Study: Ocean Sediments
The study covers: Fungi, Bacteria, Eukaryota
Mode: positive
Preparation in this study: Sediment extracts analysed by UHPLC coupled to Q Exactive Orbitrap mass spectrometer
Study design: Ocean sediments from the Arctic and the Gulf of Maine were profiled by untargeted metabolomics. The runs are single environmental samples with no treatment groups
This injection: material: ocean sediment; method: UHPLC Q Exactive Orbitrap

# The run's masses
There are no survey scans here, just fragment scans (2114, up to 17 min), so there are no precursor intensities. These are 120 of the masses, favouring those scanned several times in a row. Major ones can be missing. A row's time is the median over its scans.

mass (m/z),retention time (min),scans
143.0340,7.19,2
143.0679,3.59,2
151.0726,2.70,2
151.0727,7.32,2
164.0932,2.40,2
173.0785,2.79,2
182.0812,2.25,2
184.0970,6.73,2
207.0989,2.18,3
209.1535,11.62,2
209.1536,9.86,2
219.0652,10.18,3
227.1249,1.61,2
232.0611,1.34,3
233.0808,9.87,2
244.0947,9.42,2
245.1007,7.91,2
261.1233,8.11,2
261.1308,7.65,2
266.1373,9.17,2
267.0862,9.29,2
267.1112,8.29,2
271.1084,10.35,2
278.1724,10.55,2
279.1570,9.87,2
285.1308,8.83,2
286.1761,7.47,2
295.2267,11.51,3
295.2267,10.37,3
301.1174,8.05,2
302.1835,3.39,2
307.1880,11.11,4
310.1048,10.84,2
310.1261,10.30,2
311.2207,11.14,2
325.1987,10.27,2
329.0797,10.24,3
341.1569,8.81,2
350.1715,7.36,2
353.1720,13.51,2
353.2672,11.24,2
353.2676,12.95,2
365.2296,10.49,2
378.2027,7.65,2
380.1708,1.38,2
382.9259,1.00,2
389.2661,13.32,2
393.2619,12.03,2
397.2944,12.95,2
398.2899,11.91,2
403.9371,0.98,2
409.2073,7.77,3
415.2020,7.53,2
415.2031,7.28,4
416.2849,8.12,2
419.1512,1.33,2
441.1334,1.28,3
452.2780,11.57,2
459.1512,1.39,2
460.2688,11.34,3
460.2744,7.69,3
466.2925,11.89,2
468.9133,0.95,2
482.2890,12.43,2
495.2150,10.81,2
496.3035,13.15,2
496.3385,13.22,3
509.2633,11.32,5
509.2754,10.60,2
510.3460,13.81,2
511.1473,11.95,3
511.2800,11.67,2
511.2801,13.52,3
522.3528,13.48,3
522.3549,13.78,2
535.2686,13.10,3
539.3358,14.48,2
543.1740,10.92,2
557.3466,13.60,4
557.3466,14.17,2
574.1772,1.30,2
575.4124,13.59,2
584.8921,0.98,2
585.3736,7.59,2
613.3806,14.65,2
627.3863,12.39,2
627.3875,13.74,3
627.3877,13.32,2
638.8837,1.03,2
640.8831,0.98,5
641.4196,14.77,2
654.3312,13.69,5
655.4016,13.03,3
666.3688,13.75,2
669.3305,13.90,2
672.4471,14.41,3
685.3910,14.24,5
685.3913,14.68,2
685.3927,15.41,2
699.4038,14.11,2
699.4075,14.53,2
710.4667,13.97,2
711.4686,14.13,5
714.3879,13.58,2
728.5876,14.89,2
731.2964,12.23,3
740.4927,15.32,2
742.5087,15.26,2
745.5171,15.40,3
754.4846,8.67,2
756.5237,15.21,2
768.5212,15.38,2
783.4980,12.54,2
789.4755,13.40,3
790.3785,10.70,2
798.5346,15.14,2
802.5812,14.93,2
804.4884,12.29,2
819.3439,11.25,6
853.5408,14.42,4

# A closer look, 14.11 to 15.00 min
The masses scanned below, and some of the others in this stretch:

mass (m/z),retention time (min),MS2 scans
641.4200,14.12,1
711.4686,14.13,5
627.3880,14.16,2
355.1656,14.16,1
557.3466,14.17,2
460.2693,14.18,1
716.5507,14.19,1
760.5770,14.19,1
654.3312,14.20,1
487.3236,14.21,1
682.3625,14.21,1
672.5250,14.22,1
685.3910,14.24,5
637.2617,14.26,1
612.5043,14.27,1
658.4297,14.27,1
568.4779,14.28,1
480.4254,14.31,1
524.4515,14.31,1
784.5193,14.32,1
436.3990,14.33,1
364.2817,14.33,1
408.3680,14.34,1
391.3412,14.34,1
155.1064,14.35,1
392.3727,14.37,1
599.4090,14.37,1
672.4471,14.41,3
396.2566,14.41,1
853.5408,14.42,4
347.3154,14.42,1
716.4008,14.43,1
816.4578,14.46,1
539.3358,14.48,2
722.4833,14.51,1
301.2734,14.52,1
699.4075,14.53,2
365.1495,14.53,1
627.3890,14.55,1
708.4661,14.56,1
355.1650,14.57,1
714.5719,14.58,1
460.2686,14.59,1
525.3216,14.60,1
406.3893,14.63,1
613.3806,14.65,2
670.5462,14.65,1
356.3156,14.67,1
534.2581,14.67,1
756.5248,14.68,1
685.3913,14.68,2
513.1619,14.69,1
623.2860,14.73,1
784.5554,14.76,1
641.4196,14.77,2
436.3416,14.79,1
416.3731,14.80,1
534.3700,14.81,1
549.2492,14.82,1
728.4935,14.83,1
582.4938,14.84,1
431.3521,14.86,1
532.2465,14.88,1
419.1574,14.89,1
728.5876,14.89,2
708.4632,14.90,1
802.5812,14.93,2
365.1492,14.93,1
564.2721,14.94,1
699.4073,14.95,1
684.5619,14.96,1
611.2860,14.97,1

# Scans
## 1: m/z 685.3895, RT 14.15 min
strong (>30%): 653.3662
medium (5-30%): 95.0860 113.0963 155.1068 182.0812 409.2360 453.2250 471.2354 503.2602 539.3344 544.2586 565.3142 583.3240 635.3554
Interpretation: Losses from the precursor: CH4O to 653.3662. Low-mass fragments fit 155.1068 C9H15O2+, 113.0963 C7H13O+, 95.0860 C7H11+. No formula scored well. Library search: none.

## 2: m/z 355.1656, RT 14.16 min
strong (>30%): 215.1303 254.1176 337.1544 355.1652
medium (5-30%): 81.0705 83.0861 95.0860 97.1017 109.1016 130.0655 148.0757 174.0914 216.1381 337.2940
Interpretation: Tentatively Asperorydine H, CNc1cccc2c1C(=O)C1C3C(O)=C(C(C)=O)C(=O)N3C(C)(C)C1C2 (C20H22N2O4, [M+H]+). (p = 0.58).
Assigned peaks:
  81.0705 = C6H9+
  83.0861 = C6H11+
  95.0860 = C7H11+
  97.1017 = C7H13+
  109.1016 = C8H13+
  130.0655 = C9H8N+
  148.0757 = C9H10NO+
  174.0914 = C11H12NO+
  215.1303 = C14H17NO+•
  216.1381 = C14H18NO+
  254.1176 = C16H16NO2+
  337.1544 = C20H21N2O3+ (H2O lost)
  355.1652 = C20H23N2O4+ precursor
Structure candidates for C20H22N2O4 [M+H]+, most likely first:
  Asperorydine H, CNc1cccc2c1C(=O)C1C3C(O)=C(C(C)=O)C(=O)N3C(C)(C)C1C2, p=58%
  none of these, p=42%

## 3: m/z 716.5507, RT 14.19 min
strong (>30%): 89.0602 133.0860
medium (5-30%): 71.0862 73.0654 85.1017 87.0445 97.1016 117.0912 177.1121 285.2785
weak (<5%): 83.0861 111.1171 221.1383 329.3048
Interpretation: Tentatively CCCCCCCCCCCCCCOCCOCCOCCOCCOCCOCCOCCOCCOCCOCCOCCO or a related isomer (C36H74O12, [M+NH4]+). (p = 0.55).
Assigned peaks:
  71.0862 = C5H11+
  73.0654 = C4H9O+
  83.0861 = C6H11+
  85.1017 = C6H13+
  87.0445 = C4H7O2+
  89.0602 = C4H9O2+
  97.1016 = C7H13+
  117.0912 = C6H13O2+
  133.0860 = C6H13O3+
  177.1121 = C8H17O4+
  285.2785 = C18H37O2+

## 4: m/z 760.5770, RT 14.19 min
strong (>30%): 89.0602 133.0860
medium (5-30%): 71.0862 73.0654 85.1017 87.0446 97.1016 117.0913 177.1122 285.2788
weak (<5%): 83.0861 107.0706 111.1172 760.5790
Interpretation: Tentatively CCCCCCCCCCCCCCOCCOCCOCCOCCOCCOCCOCCOCCOCCOCCOCCOCCO or a related isomer (C38H78O13, [M+NH4]+). (p = 0.52).
Assigned peaks:
  71.0862 = C5H11+
  73.0654 = C4H9O+
  83.0861 = C6H11+
  85.1017 = C6H13+
  87.0446 = C4H7O2+
  89.0602 = C4H9O2+
  97.1016 = C7H13+
  117.0913 = C6H13O2+
  133.0860 = C6H13O3+
  177.1122 = C8H17O4+
  285.2788 = C18H37O2+
  760.5790 = C38H82NO13+ precursor

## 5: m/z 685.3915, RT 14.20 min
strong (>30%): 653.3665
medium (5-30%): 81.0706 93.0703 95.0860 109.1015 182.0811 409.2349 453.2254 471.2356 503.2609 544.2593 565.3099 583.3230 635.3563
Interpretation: Losses from the precursor: CH4O to 653.3665. Low-mass fragments fit 109.1015 C8H13+, 95.0860 C7H11+, 93.0703 C7H9+, 81.0706 C6H9+. Tentative formulas, best first: C34H57N2O12+, score 0.11. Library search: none.

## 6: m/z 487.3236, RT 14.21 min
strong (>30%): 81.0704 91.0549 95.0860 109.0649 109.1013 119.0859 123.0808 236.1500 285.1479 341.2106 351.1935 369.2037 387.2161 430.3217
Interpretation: Low-mass fragments fit 123.0808 C8H11O+, 119.0859 C9H11+, 109.1013 C8H13+, 109.0649 C7H9O+, 95.0860 C7H11+, 91.0549 C7H7+, 81.0704 C6H9+. Possible markers: 91.0549 (benzyl or tropylium). No formula scored well. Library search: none.

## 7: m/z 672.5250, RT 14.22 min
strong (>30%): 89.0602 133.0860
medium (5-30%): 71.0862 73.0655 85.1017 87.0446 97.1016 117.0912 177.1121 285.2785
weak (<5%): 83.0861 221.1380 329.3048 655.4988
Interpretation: Tentatively CCCCCCCCCCCCCCOCCOCCOCCOCCOCCOCCOCCOCCOCCOCCO or a related isomer (C34H70O11, [M+NH4]+). (p = 0.58).
Assigned peaks:
  71.0862 = C5H11+
  73.0655 = C4H9O+
  85.1017 = C6H13+
  87.0446 = C4H7O2+
  89.0602 = C4H9O2+
  97.1016 = C7H13+
  117.0912 = C6H13O2+
  133.0860 = C6H13O3+
  177.1121 = C8H17O4+
  285.2785 = C18H37O2+
  655.4988 = C34H71O11+ (NH3 lost)

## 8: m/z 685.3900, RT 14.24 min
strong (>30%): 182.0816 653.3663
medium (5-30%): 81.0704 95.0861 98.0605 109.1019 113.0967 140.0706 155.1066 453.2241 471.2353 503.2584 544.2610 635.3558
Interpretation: Losses from the precursor: CH4O to 653.3663. Low-mass fragments fit 155.1066 C9H15O2+, 140.0706 C7H10NO2+, 113.0967 C7H13O+, 109.1019 C8H13+, 98.0605 C5H8NO+, 95.0861 C7H11+, 81.0704 C6H9+. No formula scored well. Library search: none.

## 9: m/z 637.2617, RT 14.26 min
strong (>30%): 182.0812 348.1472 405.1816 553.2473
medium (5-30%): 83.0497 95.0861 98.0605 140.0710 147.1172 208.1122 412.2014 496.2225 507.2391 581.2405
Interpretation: Low-mass fragments fit 147.1172 C11H15+, 140.0710 C7H10NO2+, 98.0605 C5H8NO+, 95.0861 C7H11+, 83.0497 C5H7O+. No formula scored well. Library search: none.

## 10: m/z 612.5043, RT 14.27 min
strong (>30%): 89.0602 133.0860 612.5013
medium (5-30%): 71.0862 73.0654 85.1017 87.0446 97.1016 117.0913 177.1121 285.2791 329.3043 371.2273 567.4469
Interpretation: Likely formula C32H66O9 ([M+NH4]+, ion C32H70NO9+). (p = 0.94). Class: Organooxygen compounds.
Assigned peaks:
  71.0862 = C5H11+
  73.0654 = C4H9O+
  85.1017 = C6H13+
  87.0446 = C4H7O2+
  97.1016 = C7H13+
  117.0913 = C6H13O2+
  285.2791 = C18H37O2+
  371.2273 = C16H35O9+
  567.4469 = C30H63O9+ (C2H7N lost)
  612.5013 = C32H70NO9+ precursor
Structure candidates for C32H66O9 [M+NH4]+, most likely first:
  CCCCCCCCCCCCCCCCOCCOCCOCCOCCOCCOCCOCCOCCO, p=52%
  none of these, p=48%

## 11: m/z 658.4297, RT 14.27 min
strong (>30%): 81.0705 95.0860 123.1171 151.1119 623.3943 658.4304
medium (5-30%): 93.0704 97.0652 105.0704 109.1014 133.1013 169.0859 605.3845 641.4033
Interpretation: Best ion formula, uncertain: C38H60NO8+. (p = 0.63).
Assigned peaks:
  81.0705 = C6H9+
  93.0704 = C7H9+
  95.0860 = C7H11+
  97.0652 = C6H9O+
  105.0704 = C8H9+
  109.1014 = C8H13+
  123.1171 = C9H15+
  133.1013 = C10H13+
  151.1119 = C10H15O+
  169.0859 = C9H13O3+
  605.3845 = C38H53O6+ (2 H2O + NH3 lost)
  623.3943 = C38H55O7+ (H2O + NH3 lost)
  658.4304 = C38H60NO8+ precursor

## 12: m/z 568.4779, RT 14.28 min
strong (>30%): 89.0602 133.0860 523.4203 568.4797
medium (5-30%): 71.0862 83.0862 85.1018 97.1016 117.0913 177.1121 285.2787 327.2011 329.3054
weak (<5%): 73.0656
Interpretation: Losses from the precursor: C2H7N to 523.4203. Low-mass fragments fit 133.0860 C6H13O3+, 117.0913 C6H13O2+, 97.1016 C7H13+, 89.0602 C4H9O2+, 85.1018 C6H13+, 83.0862 C6H11+, 71.0862 C5H11+. Possible markers: 133.0860 (polyethylene glycol unit), 89.0602 (polyethylene glycol unit). No formula scored well. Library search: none.

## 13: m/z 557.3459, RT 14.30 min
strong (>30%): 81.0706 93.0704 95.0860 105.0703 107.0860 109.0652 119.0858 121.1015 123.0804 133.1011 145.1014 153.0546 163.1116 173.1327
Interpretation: Likely formula C33H48O7 ([M+H]+, ion C33H49O7+). (p = 0.80).
Assigned peaks:
  81.0706 = C6H9+
  93.0704 = C7H9+
  95.0860 = C7H11+
  105.0703 = C8H9+
  107.0860 = C8H11+
  109.0652 = C7H9O+
  119.0858 = C9H11+
  121.1015 = C9H13+
  123.0804 = C8H11O+
  133.1011 = C10H13+
  145.1014 = C11H13+
  153.0546 = C8H9O3+
  163.1116 = C11H15O+
  173.1327 = C13H17+
Structure candidates for C33H48O7 [M+H]+, most likely first:
  Kazusamycin, CCC(C=CC1OC(=O)C=CC1C)=CC(C)CC=CC(C)=CC(CO)C(=O)C(C)C(O)C(C)CC(C)=CC(=O)O, p=10%
  none of these, p=90%

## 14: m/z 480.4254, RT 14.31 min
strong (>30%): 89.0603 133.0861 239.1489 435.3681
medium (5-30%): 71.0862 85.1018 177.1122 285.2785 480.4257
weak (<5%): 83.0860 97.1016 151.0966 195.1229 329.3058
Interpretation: Tentatively 2-[2-[2-[2-(2-hexadecoxyethoxy)ethoxy]ethoxy]ethoxy]ethanol, CCCCCCCCCCCCCCCCOCCOCCOCCOCCOCCO or a related isomer (C26H54O6, [M+NH4]+). (p = 0.56).
Assigned peaks:
  71.0862 = C5H11+
  85.1018 = C6H13+
  97.1016 = C7H13+
  151.0966 = C6H15O4+
  239.1489 = C10H23O6+
  435.3681 = C24H51O6+ (C2H7N lost)
  480.4257 = C26H58NO6+ precursor

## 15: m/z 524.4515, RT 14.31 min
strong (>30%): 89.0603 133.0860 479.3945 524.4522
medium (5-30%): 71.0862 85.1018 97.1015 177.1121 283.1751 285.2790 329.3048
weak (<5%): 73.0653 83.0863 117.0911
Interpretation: Likely formula C28H58O7 ([M+NH4]+, ion C28H62NO7+). (p = 0.85).
Assigned peaks:
  71.0862 = C5H11+
  85.1018 = C6H13+
  97.1015 = C7H13+
  283.1751 = C12H27O7+
  285.2790 = C18H37O2+
  479.3945 = C26H55O7+ (C2H7N lost)
  524.4522 = C28H62NO7+ precursor
Structure candidates for C28H58O7 [M+NH4]+, most likely first:
  CCCCCCCCCCCCCCCCOCCOCCOCCOCCOCCOCCO, p=50%
  none of these, p=50%

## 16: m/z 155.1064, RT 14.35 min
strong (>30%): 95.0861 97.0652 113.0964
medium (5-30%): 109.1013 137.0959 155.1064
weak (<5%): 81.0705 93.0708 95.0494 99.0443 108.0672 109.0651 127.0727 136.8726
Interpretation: The ion is C9H15O2+. (p = 1.00).
Assigned peaks:
  95.0861 = C7H11+ (C2H4O2 lost)
  97.0652 = C6H9O+ (C3H6O lost)
  109.0651 = C7H9O+ (C2H6O lost)
  109.1013 = C8H13+ (CH2O2 lost)
  113.0964 = C7H13O+ (C2H2O lost)
  137.0959 = C9H13O+ (H2O lost)
  155.1064 = C9H15O2+ precursor

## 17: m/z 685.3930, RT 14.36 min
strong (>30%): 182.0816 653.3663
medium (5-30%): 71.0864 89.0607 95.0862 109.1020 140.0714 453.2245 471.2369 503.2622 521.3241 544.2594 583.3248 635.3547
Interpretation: Low-mass fragments fit 140.0714 C7H10NO2+, 95.0862 C7H11+. No formula scored well. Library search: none.

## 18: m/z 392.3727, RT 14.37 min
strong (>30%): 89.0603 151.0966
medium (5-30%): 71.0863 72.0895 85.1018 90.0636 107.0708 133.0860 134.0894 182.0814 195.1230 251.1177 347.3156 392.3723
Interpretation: Likely formula C22H46O4 ([M+NH4]+, ion C22H50NO4+). (p = 0.94). Class: Organooxygen compounds.
Assigned peaks:
  71.0863 = C5H11+
  85.1018 = C6H13+
  107.0708 = C4H11O3+
  151.0966 = C6H15O4+
  347.3156 = C20H43O4+ (C2H7N lost)
  392.3723 = C22H50NO4+ precursor
Structure candidates for C22H46O4 [M+NH4]+, most likely first:
  2-[2-(2-hexadecoxyethoxy)ethoxy]ethanol, CCCCCCCCCCCCCCCCOCCOCCOCCO, p=50%
  none of these, p=50%

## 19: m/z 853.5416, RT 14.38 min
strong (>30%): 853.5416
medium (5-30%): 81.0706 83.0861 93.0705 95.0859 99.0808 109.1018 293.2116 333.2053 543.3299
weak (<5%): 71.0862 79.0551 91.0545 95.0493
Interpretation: Low-mass fragments fit 109.1018 C8H13+, 99.0808 C6H11O+, 95.0859 C7H11+, 95.0493 C6H7O+, 93.0705 C7H9+, 91.0545 C7H7+, 83.0861 C6H11+, 81.0706 C6H9+, 71.0862 C5H11+. Possible markers: 91.0545 (benzyl or tropylium). No formula scored well. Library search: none.

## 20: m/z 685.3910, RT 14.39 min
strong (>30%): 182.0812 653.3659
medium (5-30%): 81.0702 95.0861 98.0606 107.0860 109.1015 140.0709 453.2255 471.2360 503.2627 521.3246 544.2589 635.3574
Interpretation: Losses from the precursor: CH4O to 653.3659. Low-mass fragments fit 140.0709 C7H10NO2+, 109.1015 C8H13+, 107.0860 C8H11+, 98.0606 C5H8NO+, 95.0861 C7H11+, 81.0702 C6H9+. No formula scored well. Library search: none.

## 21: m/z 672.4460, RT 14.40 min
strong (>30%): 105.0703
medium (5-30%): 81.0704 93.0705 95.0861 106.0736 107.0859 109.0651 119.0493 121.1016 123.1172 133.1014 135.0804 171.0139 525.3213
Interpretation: Tentative formulas, best first: C39H62NO8+, score 0.66. If right, neutral C39H61NO8, [M+H]+. Assuming C39H62NO8+: assigned product ions: 525.3213 C32H45O6+, 135.0804 C9H11O+, 133.1014 C10H13+, 123.1172 C9H15+, 121.1016 C9H13+, 119.0493 C8H7O+, 109.0651 C7H9O+, 107.0859 C8H11+, 105.0703 C8H9+, 95.0861 C7H11+, 93.0705 C7H9+, 81.0704 C6H9+. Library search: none.

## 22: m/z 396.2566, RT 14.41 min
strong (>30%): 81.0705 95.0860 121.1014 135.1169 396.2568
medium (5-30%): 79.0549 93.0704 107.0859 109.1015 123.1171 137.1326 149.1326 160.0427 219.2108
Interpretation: Best ion formula, uncertain: C22H38NO3S+. (p = 0.76).
Assigned peaks:
  79.0549 = C6H7+
  81.0705 = C6H9+
  93.0704 = C7H9+
  95.0860 = C7H11+
  107.0859 = C8H11+
  109.1015 = C8H13+
  121.1014 = C9H13+
  123.1171 = C9H15+
  135.1169 = C10H15+
  137.1326 = C10H17+
  149.1326 = C11H17+
  160.0427 = C6H10NO2S+
  219.2108 = C16H27+
  396.2568 = C22H38NO3S+ precursor

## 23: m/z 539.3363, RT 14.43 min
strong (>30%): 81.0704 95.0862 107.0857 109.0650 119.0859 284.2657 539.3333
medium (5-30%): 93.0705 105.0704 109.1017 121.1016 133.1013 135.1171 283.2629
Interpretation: Likely formula C31H48O6 ([M+Na]+, ion C31H48NaO6+). (p = 0.77).
Assigned peaks:
  81.0704 = C6H9+
  93.0705 = C7H9+
  95.0862 = C7H11+
  105.0704 = C8H9+
  107.0857 = C8H11+
  109.0650 = C7H9O+
  109.1017 = C8H13+
  119.0859 = C9H11+
  121.1016 = C9H13+
  133.1013 = C10H13+
  135.1171 = C10H15+
  283.2629 = C18H35O2+
  539.3333 = C31H48NaO6+ precursor

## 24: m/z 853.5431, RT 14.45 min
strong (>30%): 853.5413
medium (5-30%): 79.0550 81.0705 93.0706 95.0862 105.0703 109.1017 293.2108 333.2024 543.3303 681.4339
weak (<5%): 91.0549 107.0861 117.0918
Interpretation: Low-mass fragments fit 117.0918 C6H13O2+, 109.1017 C8H13+, 107.0861 C8H11+, 105.0703 C8H9+, 95.0862 C7H11+, 93.0706 C7H9+, 91.0549 C7H7+, 81.0705 C6H9+. Possible markers: 91.0549 (benzyl or tropylium). No formula scored well. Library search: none.

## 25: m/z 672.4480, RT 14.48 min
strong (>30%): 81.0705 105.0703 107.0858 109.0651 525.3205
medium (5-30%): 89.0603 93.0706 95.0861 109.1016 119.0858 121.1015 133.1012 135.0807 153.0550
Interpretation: Low-mass fragments fit 153.0550 C8H9O3+, 135.0807 C9H11O+, 133.1012 C10H13+, 121.1015 C9H13+, 119.0858 C9H11+, 109.1016 C8H13+, 109.0651 C7H9O+, 107.0858 C8H11+, 105.0703 C8H9+, 95.0861 C7H11+, 93.0706 C7H9+, 89.0603 C4H9O2+, 81.0705 C6H9+. Possible markers: 89.0603 (polyethylene glycol unit). Tentative formulas, best first: C39H62NO8+, score 0.48. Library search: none.

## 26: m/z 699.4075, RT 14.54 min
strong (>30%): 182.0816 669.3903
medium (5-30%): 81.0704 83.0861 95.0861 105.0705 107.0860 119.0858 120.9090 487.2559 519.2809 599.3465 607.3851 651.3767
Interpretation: Best ion formula, uncertain: C38H60NaO10+. A better scan would help confirm this.

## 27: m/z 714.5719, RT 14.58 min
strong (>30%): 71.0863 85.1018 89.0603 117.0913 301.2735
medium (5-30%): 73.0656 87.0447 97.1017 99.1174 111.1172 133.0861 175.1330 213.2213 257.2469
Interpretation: Likely formula C37H76O11 ([M+NH4]+, ion C37H80NO11+). (p = 0.91).
Assigned peaks:
  71.0863 = C5H11+
  73.0656 = C4H9O+
  85.1018 = C6H13+
  87.0447 = C4H7O2+
  97.1017 = C7H13+
  99.1174 = C7H15+
  111.1172 = C8H15+
  117.0913 = C6H13O2+
  175.1330 = C9H19O3+
  213.2213 = C14H29O+
  301.2735 = C18H37O3+

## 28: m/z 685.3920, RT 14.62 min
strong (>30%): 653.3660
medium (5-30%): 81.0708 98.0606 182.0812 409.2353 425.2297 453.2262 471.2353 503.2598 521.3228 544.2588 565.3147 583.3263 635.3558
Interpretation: Losses from the precursor: CH4O to 653.3660. Low-mass fragments fit 98.0606 C5H8NO+. No formula scored well. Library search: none.

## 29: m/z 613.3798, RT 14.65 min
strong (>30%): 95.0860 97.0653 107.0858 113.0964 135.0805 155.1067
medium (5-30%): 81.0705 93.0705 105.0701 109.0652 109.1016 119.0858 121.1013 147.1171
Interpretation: Tentative formulas, best first: C29H57O13+, score 0.64. If right, neutral C29H56O13, [M+H]+. Assuming C29H57O13+: assigned product ions: 155.1067 C9H15O2+, 147.1171 C11H15+, 135.0805 C9H11O+, 121.1013 C9H13+, 119.0858 C9H11+, 113.0964 C7H13O+, 109.1016 C8H13+, 109.0652 C7H9O+, 107.0858 C8H11+, 105.0701 C8H9+, 97.0653 C6H9O+, 95.0860 C7H11+, 93.0705 C7H9+, 81.0705 C6H9+. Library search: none.

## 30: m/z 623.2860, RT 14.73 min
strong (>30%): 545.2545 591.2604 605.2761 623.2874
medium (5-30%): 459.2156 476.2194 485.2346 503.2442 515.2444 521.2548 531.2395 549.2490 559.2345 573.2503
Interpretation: Likely formula C36H38N4O6 ([M+H]+, ion C36H39N4O6+). (p = 0.99).
Assigned peaks:
  459.2156 = C27H29N3O4+•
  476.2194 = C27H30N3O5+
  521.2548 = C32H33N4O3+
  531.2395 = C33H31N4O3+ (C3H8O3 lost)
  545.2545 = C34H33N4O3+ (C2H6O3 lost)
  559.2345 = C34H31N4O4+
  573.2503 = C35H33N4O4+
  591.2604 = C35H35N4O5+ (CH4O lost)
  605.2761 = C36H37N4O5+ (H2O lost)
  623.2874 = C36H39N4O6+ precursor

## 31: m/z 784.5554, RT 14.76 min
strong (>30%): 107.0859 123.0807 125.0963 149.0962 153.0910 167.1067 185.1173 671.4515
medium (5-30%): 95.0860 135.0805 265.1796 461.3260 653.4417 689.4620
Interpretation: Likely formula C43H74O11 ([M+NH4]+, ion C43H78NO11+). (p = 0.94).
Assigned peaks:
  95.0860 = C7H11+
  107.0859 = C8H11+
  123.0807 = C8H11O+
  125.0963 = C8H13O+
  135.0805 = C9H11O+
  149.0962 = C10H13O+
  153.0910 = C9H13O2+
  167.1067 = C10H15O2+
  185.1173 = C10H17O3+
  265.1796 = C16H25O3+
  461.3260 = C28H45O5+
  653.4417 = C40H61O7+
  671.4515 = C40H63O8+
  689.4620 = C40H65O9+

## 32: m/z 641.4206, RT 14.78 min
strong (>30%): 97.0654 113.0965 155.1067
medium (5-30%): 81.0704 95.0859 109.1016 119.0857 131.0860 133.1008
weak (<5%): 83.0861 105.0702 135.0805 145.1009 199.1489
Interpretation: Best ion formula, uncertain: C42H57O5+. (p = 0.68).
Assigned peaks:
  81.0704 = C6H9+
  83.0861 = C6H11+
  95.0859 = C7H11+
  97.0654 = C6H9O+
  105.0702 = C8H9+
  109.1016 = C8H13+
  113.0965 = C7H13O+
  119.0857 = C9H11+
  131.0860 = C10H11+
  133.1008 = C10H13+
  135.0805 = C9H11O+
  145.1009 = C11H13+
  155.1067 = C9H15O2+
  199.1489 = C15H19+
Structure candidates for C42H56O5 [M+H]+, most likely first:
  Crassostreaxanthin A acetate, CC(=O)CC1CC(C)C(C)(CC(=O)C(C)=CC=CC(C)=CC=CC=C(C)C=CC=C(C)C#CC2=C(C)CC(OC(C)=O)CC2(C)C)O1, p=57%
  none of these, p=43%

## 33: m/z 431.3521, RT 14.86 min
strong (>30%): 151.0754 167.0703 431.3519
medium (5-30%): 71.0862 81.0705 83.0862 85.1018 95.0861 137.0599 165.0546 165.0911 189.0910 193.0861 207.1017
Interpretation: The ion is C28H47O3+. (p = 0.99).
Assigned peaks:
  71.0862 = C5H11+
  81.0705 = C6H9+
  83.0862 = C6H11+
  85.1018 = C6H13+
  95.0861 = C7H11+
  137.0599 = C8H9O2+
  151.0754 = C9H11O2+
  165.0546 = C9H9O3+
  165.0911 = C10H13O2+
  167.0703 = C9H11O3+
  189.0910 = C12H13O2+
  193.0861 = C11H13O3+
  207.1017 = C12H15O3+
  431.3519 = C28H47O3+ precursor

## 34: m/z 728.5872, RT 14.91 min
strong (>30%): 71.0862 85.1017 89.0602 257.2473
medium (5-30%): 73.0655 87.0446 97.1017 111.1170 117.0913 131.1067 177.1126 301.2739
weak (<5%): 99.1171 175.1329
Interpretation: Tentatively CCCCCCCCCCCCOCC(C)OCC(C)OCC(C)OCC(C)OCC(C)OCC(C)OCCOCCOCCOCCO or a related isomer (C38H78O11, [M+NH4]+). (p = 0.51). Class: Organooxygen compounds.
Assigned peaks:
  71.0862 = C5H11+
  73.0655 = C4H9O+
  85.1017 = C6H13+
  87.0446 = C4H7O2+
  97.1017 = C7H13+
  99.1171 = C7H15+
  111.1170 = C8H15+
  117.0913 = C6H13O2+
  131.1067 = C7H15O2+
  175.1329 = C9H19O3+
  257.2473 = C16H33O2+
  301.2739 = C18H37O3+

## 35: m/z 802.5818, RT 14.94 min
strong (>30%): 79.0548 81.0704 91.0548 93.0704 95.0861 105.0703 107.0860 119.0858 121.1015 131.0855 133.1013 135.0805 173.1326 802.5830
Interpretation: Low-mass fragments fit 173.1326 C13H17+, 135.0805 C9H11O+, 133.1013 C10H13+, 131.0855 C10H11+, 121.1015 C9H13+, 119.0858 C9H11+, 107.0860 C8H11+, 105.0703 C8H9+, 95.0861 C7H11+, 93.0704 C7H9+, 91.0548 C7H7+, 81.0704 C6H9+, 79.0548 C6H7+. Possible markers: 91.0548 (benzyl or tropylium). No formula scored well. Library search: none.

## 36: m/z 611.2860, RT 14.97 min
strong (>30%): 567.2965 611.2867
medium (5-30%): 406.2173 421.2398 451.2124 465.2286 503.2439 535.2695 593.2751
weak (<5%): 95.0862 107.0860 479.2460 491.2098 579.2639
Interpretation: Likely formula C35H38N4O6 ([M+H]+, ion C35H39N4O6+). (p = 0.96). Class: Tetrapyrroles and derivatives.
Assigned peaks:
  95.0862 = C7H11+
  406.2173 = C29H28NO+
  491.2098 = C30H27N4O3+
  567.2965 = C34H39N4O4+ (CO2 lost)
  593.2751 = C35H37N4O5+ (H2O lost)
  611.2867 = C35H39N4O6+ precursor
Structure candidates for C35H38N4O6 [M+H]+, most likely first:
  CCC1c2cc3[nH]c4c(c3C)C(=O)C(C(=O)O)c4c3nc(cc4[nH]c(cc(n2)C1C)c(C(C)=O)c4C)C(C)C3CCC(=O)OC, p=19%
  CCC1c2cc3[nH]c4c(c3C)C(=O)C(C(=O)OC)c4c3nc(cc4[nH]c(cc(n2)C1C)c(C(C)=O)c4C)C(C)C3CCC(=O)O, p=4%
  none of these, p=77%

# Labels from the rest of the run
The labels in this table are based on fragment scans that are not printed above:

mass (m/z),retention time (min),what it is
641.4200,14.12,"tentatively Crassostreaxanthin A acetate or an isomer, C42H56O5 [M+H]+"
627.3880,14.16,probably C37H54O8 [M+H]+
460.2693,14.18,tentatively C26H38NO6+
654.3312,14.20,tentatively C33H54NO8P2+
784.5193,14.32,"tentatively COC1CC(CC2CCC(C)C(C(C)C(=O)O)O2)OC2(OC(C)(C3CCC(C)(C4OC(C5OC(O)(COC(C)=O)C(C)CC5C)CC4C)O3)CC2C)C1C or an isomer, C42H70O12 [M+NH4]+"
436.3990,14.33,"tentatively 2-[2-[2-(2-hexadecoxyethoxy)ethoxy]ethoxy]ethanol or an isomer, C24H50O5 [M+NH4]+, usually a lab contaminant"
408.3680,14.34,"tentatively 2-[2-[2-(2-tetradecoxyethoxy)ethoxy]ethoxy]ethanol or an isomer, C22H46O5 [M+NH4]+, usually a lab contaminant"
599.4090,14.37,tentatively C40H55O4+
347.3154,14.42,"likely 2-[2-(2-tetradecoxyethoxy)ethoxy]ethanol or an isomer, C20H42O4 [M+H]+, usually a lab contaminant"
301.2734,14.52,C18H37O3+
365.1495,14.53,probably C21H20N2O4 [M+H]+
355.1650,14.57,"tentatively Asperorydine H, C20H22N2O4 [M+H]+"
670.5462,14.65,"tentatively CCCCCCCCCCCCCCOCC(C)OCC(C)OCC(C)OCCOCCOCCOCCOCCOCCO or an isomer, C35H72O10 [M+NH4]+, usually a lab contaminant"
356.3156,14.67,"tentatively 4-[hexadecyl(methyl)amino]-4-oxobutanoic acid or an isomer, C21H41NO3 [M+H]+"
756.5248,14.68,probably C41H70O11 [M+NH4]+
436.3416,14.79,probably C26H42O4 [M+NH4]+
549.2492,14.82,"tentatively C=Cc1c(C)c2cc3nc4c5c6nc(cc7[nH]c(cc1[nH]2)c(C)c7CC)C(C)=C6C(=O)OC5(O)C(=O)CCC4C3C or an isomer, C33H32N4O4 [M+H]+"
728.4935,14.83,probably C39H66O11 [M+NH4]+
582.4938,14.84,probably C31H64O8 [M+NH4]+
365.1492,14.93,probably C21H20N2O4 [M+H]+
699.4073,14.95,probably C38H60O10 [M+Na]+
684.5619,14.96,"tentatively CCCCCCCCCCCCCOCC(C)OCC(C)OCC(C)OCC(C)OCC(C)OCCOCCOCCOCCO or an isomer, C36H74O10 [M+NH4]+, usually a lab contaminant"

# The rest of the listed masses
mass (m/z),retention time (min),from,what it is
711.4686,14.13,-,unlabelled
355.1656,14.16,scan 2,"tentatively Asperorydine H, C20H22N2O4 [M+H]+"
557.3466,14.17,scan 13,probably C33H48O7 [M+H]+
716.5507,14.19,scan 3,"tentatively CCCCCCCCCCCCCCOCCOCCOCCOCCOCCOCCOCCOCCOCCOCCOCCO or an isomer, C36H74O12 [M+NH4]+, usually a lab contaminant"
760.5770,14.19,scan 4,"tentatively CCCCCCCCCCCCCCOCCOCCOCCOCCOCCOCCOCCOCCOCCOCCOCCOCCO or an isomer, C38H78O13 [M+NH4]+, usually a lab contaminant"
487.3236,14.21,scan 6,unlabelled
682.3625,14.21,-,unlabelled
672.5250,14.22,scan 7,"tentatively CCCCCCCCCCCCCCOCCOCCOCCOCCOCCOCCOCCOCCOCCOCCO or an isomer, C34H70O11 [M+NH4]+, usually a lab contaminant"
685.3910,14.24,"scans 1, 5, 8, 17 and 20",unlabelled
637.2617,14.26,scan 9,unlabelled
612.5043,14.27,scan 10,"probably C32H66O9 [M+NH4]+, in a PEG-type series, so probably a contaminant"
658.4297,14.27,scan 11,tentatively C38H60NO8+
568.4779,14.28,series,"probably an ethoxylated polymer, one of a series 44.026 Da apart in neutral mass"
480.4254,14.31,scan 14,"tentatively 2-[2-[2-[2-(2-hexadecoxyethoxy)ethoxy]ethoxy]ethoxy]ethanol or an isomer, C26H54O6 [M+NH4]+, usually a lab contaminant"
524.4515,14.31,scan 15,"probably C28H58O7 [M+NH4]+, in a PEG-type series, so probably a contaminant"
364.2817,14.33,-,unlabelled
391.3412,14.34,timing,"probably [M+H]+ of the molecule that gives 408.3680 (C22H46O5), usually a lab contaminant"
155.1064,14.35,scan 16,C9H15O2+
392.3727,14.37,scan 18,"probably C22H46O4 [M+NH4]+, in a PEG-type series, so probably a contaminant"
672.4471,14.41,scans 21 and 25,unlabelled
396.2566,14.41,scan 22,tentatively C22H38NO3S+
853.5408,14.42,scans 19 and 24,unlabelled
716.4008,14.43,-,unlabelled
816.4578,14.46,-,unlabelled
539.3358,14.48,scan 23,probably C31H48O6 [M+Na]+
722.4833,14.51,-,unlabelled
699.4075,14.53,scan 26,tentatively C38H60NaO10+
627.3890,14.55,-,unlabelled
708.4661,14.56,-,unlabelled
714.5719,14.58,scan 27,probably C37H76O11 [M+NH4]+
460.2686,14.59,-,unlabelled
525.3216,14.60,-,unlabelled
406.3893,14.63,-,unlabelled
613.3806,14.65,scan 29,unlabelled
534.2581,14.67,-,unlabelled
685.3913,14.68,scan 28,unlabelled
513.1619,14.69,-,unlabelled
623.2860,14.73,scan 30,probably C36H38N4O6 [M+H]+
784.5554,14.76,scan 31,probably C43H74O11 [M+NH4]+
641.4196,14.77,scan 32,tentatively C42H57O5+
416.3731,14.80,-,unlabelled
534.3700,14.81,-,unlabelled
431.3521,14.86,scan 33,C28H47O3+
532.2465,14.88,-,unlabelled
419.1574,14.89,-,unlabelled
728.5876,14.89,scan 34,"tentatively CCCCCCCCCCCCOCC(C)OCC(C)OCC(C)OCC(C)OCC(C)OCC(C)OCCOCCOCCOCCO or an isomer, C38H78O11 [M+NH4]+, usually a lab contaminant"
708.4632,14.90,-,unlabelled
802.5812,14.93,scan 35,unlabelled
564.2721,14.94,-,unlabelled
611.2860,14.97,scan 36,probably C35H38N4O6 [M+H]+

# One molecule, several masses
- At 14.34 min, 2 masses probably come from one molecule, tentatively 2-[2-[2-(2-tetradecoxyethoxy)ethoxy]ethoxy]ethanol or an isomer (C22H46O5), usually a lab contaminant: 408.3680 [M+NH4]+ and 391.3412 [M+H]+.